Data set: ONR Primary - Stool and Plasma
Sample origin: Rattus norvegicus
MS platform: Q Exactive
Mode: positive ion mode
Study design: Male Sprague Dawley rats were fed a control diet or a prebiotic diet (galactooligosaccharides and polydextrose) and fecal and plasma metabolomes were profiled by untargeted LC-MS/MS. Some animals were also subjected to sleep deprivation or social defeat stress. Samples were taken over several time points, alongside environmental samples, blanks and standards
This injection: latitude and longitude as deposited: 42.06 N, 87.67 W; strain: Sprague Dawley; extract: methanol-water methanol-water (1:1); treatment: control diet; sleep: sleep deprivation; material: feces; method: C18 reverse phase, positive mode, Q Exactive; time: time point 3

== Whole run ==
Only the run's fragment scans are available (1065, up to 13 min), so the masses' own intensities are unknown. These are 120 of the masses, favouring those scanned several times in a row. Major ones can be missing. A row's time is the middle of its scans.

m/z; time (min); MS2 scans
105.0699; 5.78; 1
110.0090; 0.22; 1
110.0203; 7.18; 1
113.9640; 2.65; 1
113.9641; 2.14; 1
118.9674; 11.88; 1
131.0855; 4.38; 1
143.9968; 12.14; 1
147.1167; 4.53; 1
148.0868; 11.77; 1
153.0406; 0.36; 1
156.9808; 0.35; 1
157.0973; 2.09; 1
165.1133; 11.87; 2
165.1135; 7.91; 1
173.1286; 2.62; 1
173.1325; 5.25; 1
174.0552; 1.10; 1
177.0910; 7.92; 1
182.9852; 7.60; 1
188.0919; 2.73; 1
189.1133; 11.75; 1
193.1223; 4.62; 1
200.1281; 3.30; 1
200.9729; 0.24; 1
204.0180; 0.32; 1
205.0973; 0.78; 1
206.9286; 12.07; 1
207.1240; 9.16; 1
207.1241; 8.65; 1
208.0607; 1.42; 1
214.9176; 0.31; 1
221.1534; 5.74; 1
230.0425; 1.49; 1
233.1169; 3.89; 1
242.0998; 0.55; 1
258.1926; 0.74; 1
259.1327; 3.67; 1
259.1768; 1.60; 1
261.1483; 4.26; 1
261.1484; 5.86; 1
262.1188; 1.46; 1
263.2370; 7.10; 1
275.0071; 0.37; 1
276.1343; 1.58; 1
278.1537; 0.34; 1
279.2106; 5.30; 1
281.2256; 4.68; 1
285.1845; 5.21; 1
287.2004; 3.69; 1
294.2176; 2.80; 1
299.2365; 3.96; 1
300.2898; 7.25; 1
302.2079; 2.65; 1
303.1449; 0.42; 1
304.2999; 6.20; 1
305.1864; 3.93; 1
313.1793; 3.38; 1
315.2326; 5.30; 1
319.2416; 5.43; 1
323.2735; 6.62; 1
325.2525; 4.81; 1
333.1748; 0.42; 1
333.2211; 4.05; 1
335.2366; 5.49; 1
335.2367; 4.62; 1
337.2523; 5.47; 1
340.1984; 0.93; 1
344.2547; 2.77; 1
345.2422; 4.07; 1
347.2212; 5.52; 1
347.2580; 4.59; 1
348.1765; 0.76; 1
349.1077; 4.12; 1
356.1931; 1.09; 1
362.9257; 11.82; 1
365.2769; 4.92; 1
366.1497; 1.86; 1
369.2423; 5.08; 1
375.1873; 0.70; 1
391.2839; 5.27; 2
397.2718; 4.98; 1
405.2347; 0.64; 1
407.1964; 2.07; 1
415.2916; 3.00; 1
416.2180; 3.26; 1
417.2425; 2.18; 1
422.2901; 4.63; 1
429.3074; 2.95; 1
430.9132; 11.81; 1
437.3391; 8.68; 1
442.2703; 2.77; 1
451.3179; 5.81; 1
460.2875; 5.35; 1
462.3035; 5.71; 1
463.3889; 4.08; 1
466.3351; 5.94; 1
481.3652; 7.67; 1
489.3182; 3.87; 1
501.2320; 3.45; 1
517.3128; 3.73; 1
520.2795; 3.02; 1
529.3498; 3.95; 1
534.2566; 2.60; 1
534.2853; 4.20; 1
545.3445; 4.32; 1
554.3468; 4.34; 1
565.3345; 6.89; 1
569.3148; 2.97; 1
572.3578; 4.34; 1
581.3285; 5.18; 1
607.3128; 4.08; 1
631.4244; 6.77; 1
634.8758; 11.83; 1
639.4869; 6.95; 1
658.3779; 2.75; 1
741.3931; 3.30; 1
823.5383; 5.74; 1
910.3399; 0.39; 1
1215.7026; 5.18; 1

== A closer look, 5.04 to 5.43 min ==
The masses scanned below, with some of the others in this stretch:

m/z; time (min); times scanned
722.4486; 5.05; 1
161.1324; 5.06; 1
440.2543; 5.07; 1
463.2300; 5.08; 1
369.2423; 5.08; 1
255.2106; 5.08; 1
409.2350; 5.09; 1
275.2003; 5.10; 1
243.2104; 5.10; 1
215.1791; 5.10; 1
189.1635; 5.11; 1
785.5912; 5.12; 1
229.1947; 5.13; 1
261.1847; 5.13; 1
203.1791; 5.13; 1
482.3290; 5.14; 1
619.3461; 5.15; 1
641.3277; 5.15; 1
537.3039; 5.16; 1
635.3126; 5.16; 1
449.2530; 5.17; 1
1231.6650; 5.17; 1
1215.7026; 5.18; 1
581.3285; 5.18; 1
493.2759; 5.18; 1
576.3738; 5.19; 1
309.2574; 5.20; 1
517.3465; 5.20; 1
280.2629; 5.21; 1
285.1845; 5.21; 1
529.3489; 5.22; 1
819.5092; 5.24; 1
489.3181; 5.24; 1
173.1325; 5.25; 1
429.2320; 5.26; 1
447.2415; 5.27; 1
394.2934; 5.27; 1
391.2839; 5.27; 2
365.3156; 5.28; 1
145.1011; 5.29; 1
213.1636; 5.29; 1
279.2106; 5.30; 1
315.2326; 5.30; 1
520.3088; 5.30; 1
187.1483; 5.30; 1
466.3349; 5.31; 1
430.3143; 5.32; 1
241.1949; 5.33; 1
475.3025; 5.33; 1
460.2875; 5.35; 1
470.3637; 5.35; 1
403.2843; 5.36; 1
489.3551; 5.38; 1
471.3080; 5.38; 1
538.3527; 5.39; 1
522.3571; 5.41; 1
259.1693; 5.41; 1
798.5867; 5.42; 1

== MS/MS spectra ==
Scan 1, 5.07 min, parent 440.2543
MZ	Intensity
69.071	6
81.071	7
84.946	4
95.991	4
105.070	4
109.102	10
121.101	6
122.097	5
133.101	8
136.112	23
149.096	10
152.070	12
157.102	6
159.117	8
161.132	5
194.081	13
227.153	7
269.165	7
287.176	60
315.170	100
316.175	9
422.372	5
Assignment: Ion formula probably C25H34N3O4+. This ion alone may not settle the call.

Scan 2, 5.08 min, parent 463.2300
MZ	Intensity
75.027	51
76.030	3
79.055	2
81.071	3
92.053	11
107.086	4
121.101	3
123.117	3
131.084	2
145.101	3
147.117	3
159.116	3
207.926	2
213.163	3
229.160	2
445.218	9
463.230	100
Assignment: Peaks explained: 147.117 C11H15+, 121.101 C9H13+, 107.086 C8H11+, 81.071 C6H9+. Ion formula probably C23H36NaO8+.

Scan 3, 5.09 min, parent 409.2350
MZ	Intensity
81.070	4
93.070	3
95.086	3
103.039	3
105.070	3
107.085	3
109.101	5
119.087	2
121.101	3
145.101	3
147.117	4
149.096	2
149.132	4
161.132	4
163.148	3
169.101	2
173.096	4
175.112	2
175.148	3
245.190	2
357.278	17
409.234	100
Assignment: Assigned product ions: 161.132 C12H17+, 149.132 C11H17+, 109.101 C8H13+, 81.070 C6H9+. Ion formula probably C24H34NaO4+.

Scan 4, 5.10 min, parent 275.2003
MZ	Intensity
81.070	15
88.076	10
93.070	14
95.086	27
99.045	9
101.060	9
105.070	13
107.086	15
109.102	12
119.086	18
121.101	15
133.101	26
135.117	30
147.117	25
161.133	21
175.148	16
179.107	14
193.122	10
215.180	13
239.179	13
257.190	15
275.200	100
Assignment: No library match. No formula scored well. Losses from the precursor: H2O to 257.190, 2 H2O to 239.179, C2H4O2 to 215.180. Low-mass fragments fit 161.133 C12H17+, 147.117 C11H15+, 135.117 C10H15+, 133.101 C10H13+, 95.086 C7H11+.

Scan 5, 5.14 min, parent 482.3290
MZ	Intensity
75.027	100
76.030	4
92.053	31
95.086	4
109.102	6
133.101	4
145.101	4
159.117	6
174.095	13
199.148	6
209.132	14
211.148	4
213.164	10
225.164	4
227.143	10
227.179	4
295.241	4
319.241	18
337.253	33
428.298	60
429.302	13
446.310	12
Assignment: Peaks explained: 428.298 C27H42NOS+, 75.027 C3H7S+. Tentatively CSCCNC(=O)CCC(C)C1CCC2C3C(O)CC4CC(O)CCC4(C)C3CC(O)C12C or a related isomer (C27H47NO4S, [M+H]+). Class: Steroids and steroid derivatives.
Candidates for C27H47NO4S [M+H]+, with the chance of each:
  CSCCNC(=O)CCC(C)C1CCC2C3C(O)CC4CC(O)CCC4(C)C3CC(O)C12C: 26%
  CSCCNC(=O)CCC(C)C1CCC2C3C(O)C(O)C4CC(O)CCC4(C)C3CCC12C: 14%
  CSCCNC(=O)CCC(C)C1C(O)CC2C3C(O)CC4CC(O)CCC4(C)C3CCC21C (in silico): 3%
  other: 57%

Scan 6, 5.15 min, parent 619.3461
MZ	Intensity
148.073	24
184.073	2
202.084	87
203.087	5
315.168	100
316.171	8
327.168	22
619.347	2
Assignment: [M+Na]+ of C33H48N4O6, probably Stercobilinogen, CCC1C(=O)NC(Cc2[nH]c(Cc3[nH]c(CC4NC(=O)C(C)C4CC)c(C)c3CCC(=O)O)c(CCC(=O)O)c2C)C1C.
Candidates for C33H48N4O6 [M+Na]+, with the chance of each:
  Stercobilinogen, CCC1C(=O)NC(Cc2[nH]c(Cc3[nH]c(CC4NC(=O)C(C)C4CC)c(C)c3CCC(=O)O)c(CCC(=O)O)c2C)C1C: 77%
  other: 23%

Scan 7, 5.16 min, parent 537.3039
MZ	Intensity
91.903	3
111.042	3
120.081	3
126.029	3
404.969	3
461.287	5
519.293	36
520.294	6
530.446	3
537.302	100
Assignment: Ion formula probably C27H46NaO9+.

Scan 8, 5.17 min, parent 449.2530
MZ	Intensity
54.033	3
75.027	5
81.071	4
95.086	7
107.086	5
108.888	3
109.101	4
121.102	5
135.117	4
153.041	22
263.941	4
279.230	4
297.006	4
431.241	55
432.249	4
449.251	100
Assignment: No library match. No formula scored well. Low-mass fragments fit 135.117 C10H15+, 121.102 C9H13+, 109.101 C8H13+, 107.086 C8H11+, 95.086 C7H11+.

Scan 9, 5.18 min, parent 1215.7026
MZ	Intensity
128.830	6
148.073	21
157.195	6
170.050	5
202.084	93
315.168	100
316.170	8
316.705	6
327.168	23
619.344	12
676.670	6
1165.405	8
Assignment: Appears at about the same time as scan 6, and together they fit one molecule, C33H48N4O6, as [M+Na]+ there and [2M+Na]+ here. So this ion is probably C66H96N8NaO12+.

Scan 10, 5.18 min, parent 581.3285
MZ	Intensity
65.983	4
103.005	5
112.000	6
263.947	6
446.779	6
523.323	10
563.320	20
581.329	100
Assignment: Likely formula C29H50O10 ([M+Na]+, ion C29H50NaO10+). This ion alone may not settle the call.

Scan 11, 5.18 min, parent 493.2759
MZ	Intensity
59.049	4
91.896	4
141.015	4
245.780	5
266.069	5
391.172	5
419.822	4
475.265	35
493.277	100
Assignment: Ion formula probably C25H42NaO8+. This scan alone may not settle the call.

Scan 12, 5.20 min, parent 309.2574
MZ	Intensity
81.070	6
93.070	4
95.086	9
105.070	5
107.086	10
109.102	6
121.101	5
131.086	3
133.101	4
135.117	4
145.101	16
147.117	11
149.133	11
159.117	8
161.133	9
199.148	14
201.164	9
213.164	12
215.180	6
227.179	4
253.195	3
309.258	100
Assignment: Fragment formulas: 213.164 C16H21+, 199.148 C15H19+, 147.117 C11H15+, 145.101 C11H13+. Likely formula C23H36O2 ([M+H-2H2O]+, ion C23H33+).

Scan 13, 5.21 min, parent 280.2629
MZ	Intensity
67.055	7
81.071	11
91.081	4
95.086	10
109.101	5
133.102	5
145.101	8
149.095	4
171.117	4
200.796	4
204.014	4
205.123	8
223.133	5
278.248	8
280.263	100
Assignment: Fragments: 145.101 C11H13+, 95.086 C7H11+, 81.071 C6H9+. Ion formula probably C18H34NO+.

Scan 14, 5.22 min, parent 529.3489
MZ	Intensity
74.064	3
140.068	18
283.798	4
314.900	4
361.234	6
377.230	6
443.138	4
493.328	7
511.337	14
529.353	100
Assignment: Ion formula probably C30H50NaO6+.

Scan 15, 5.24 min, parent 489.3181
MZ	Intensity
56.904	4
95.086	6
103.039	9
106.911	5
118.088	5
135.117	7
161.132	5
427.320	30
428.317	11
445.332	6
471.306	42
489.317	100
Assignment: Ion formula probably C27H46NaO6+. This scan alone may not settle the call.

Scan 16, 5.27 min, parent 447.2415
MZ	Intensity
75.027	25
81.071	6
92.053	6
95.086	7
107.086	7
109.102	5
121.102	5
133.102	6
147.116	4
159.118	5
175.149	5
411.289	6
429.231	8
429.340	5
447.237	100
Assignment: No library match. Ranked ion formulas (unconfirmed): C22H39O7S+ 0.15. Losses from the precursor: H2O to 429.231. Low-mass fragments fit 133.102 C10H13+, 109.102 C8H13+, 107.086 C8H11+, 95.086 C7H11+, 81.071 C6H9+.

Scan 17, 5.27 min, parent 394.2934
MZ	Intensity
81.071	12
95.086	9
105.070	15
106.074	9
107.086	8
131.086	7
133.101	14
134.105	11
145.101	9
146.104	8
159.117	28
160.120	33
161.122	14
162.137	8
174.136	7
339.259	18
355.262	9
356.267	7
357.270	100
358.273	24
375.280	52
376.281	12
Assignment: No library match. No formula scored well. Low-mass fragments fit 159.117 C12H15+, 145.101 C11H13+, 133.101 C10H13+, 105.070 C8H9+, 95.086 C7H11+.

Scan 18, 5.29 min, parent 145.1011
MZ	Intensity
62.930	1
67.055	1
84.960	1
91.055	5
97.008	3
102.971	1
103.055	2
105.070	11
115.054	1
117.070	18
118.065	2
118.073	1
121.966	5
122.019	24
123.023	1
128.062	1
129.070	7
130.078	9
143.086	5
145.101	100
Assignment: Ion formula C11H13+; adduct and structure open.
Candidates for C11H14O [M+H-H2O]+, with the chance of each:
  4-methyl-1,2,3,4-tetrahydronaphthalen-1-ol, CC1CCC(O)c2ccccc21: 4%
  1-methyl-3,4-dihydro-2H-naphthalen-1-ol, CC1(O)CCCc2ccccc21: 4%
  2,2-dimethyl-1,3-dihydroinden-1-ol, CC1(C)Cc2ccccc2C1O: 3%
  other: 89%

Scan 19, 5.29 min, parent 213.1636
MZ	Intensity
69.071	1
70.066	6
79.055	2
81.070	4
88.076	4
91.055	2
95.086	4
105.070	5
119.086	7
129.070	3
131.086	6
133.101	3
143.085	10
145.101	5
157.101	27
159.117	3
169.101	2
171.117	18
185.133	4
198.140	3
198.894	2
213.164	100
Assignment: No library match. No formula scored well. Losses from the precursor: C2H4 to 185.133, C3H6 to 171.117, C4H8 to 157.101, C5H8 to 145.101. Low-mass fragments fit 171.117 C13H15+, 157.101 C12H13+, 143.085 C11H11+, 131.086 C10H11+, 119.086 C9H11+.

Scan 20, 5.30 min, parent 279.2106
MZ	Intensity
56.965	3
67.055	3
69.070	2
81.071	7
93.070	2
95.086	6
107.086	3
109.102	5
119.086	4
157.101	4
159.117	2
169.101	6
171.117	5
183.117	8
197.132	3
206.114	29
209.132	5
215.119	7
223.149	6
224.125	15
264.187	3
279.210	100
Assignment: Ion formula probably C21H27+. May be an in-source fragment.

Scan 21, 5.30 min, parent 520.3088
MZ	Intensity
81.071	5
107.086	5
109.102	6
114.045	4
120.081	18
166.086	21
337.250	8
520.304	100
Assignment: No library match. No formula scored well. Low-mass fragments fit 120.081 C8H10N+, 109.102 C8H13+, 107.086 C8H11+, 81.071 C6H9+.

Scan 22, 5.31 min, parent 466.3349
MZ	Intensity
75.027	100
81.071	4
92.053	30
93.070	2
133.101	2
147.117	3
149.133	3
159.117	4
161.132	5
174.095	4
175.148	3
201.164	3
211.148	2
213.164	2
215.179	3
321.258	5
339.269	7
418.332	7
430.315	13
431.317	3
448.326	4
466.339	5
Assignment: Peaks explained: 92.053 C3H10NS+, 75.027 C3H7S+. Tentatively CSCCNC(=O)CCC(C)C1CCC2C3CCC4CC(O)CCC4(C)C3CC(O)C12C or a related isomer (C27H47NO3S, [M+H]+).
Candidates for C27H47NO3S [M+H]+, with the chance of each:
  CSCCNC(=O)CCC(C)C1CCC2C3CCC4CC(O)CCC4(C)C3CC(O)C12C: 32%
  CSCCNC(=O)CCC(C)C1CCC2C3C(O)CC4CC(O)CCC4(C)C3CCC12C: 19%
  other: 49%

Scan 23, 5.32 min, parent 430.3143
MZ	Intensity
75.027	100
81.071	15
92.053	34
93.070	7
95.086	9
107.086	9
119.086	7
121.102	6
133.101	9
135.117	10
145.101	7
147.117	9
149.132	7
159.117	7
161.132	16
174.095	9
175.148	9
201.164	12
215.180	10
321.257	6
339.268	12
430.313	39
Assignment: Appears at about the same time as scan 22, and together they fit one molecule, C27H47NO3S, as [M+H]+ there and [M+H-2H2O]+ here. So this ion is probably C27H44NOS+.
Candidates for C27H47NO3S [M+H-2H2O]+, with the chance of each:
  CSCCNC(=O)CCC(C)C1CCC2C3C(O)CC4CC(O)CCC4(C)C3CCC12C: 24%
  CSCCNC(=O)CCC(C)C1CCC2C3CC(O)C4CC(O)CCC4(C)C3CCC12C (in silico): 11%
  CSCCNC(=O)CCC(C)C1CCC2C3CCC4CC(O)CCC4(C)C3CC(O)C12C: 4%
  other: 61%

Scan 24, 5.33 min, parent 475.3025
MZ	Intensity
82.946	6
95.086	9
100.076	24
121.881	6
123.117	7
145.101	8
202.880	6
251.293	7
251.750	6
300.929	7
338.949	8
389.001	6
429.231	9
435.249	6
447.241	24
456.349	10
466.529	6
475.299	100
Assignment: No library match. No formula scored well. Low-mass fragments fit 145.101 C11H13+, 123.117 C9H15+, 100.076 C5H10NO+, 95.086 C7H11+.

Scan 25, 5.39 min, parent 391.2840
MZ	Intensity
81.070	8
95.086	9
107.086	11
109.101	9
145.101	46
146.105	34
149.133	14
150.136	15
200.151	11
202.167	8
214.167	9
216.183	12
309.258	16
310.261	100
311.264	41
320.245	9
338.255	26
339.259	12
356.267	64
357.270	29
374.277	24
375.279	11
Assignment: Assigned ions: 309.258 C23H33+, 149.133 C11H17+, 145.101 C11H13+, 107.086 C8H11+. Ion formula probably C24H39O4+. Much of the strong signal is not assigned to this ion.

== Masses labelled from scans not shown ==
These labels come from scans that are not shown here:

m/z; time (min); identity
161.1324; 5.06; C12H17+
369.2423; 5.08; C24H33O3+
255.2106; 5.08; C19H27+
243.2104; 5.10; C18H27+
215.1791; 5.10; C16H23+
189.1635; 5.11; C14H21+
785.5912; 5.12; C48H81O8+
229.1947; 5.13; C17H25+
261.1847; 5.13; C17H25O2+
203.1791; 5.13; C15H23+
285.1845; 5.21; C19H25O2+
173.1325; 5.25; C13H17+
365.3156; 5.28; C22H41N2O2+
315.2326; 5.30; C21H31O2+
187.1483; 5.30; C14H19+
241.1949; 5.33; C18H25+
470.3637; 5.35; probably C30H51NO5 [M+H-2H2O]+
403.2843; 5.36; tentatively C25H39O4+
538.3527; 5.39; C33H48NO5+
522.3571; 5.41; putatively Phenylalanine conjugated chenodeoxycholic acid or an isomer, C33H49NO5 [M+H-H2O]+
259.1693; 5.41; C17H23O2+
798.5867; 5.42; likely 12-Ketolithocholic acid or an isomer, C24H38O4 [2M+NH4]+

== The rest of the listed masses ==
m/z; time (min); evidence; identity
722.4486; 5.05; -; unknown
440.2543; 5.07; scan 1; tentatively C25H34N3O4+
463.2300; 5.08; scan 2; tentatively C23H36NaO8+
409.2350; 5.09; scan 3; tentatively C24H34NaO4+
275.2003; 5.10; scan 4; unknown
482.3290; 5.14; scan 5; tentatively CSCCNC(=O)CCC(C)C1CCC2C3C(O)CC4CC(O)CCC4(C)C3CC(O)C12C or an isomer, C27H47NO4S [M+H]+
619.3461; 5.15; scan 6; likely Stercobilinogen, C33H48N4O6 [M+Na]+
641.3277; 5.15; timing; probably [M+2Na-H]+ of the molecule that gives 619.3461 (likely Stercobilinogen)
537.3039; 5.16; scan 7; tentatively C27H46NaO9+
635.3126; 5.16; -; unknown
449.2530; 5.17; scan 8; unknown
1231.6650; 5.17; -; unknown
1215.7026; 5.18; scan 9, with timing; probably [2M+Na]+ of the molecule that gives 619.3461 (likely Stercobilinogen)
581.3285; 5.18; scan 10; probably C29H50O10 [M+Na]+
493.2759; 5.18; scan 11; tentatively C25H42NaO8+
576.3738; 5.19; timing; probably [M+NH4]+ of the molecule that gives 581.3285 (C29H50O10)
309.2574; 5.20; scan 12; probably C23H36O2 [M+H-2H2O]+
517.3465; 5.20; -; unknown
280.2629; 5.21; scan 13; tentatively C18H34NO+
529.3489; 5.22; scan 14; tentatively C30H50NaO6+
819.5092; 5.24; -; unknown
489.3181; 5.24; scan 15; tentatively C27H46NaO6+
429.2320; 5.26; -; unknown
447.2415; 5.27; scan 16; unknown
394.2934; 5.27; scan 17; unknown
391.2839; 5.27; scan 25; tentatively C24H39O4+ (the spectrum may be mixed)
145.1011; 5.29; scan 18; C11H13+
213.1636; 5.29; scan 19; unknown
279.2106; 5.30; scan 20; tentatively C21H27+
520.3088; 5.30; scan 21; unknown
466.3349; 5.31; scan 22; tentatively CSCCNC(=O)CCC(C)C1CCC2C3CCC4CC(O)CCC4(C)C3CC(O)C12C or an isomer, C27H47NO3S [M+H]+
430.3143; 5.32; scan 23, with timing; probably [M+H-2H2O]+ of the molecule that gives 466.3349 (C27H47NO3S)
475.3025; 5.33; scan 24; unknown
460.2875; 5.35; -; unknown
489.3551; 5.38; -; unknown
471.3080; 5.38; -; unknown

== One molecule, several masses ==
- At 5.15 min, 3 masses probably come from one molecule, likely Stercobilinogen (C33H48N4O6): 619.3461 [M+Na]+, 641.3277 [M+2Na-H]+ and 1215.7026 [2M+Na]+.
- At 5.18 min, 2 masses probably come from one molecule, C29H50O10: 581.3285 [M+Na]+ and 576.3738 [M+NH4]+.
- At 5.31 min, 2 masses probably come from one molecule, tentatively CSCCNC(=O)CCC(C)C1CCC2C3CCC4CC(O)CCC4(C)C3CC(O)C12C or an isomer (C27H47NO3S): 466.3349 [M+H]+ and 430.3143 [M+H-2H2O]+.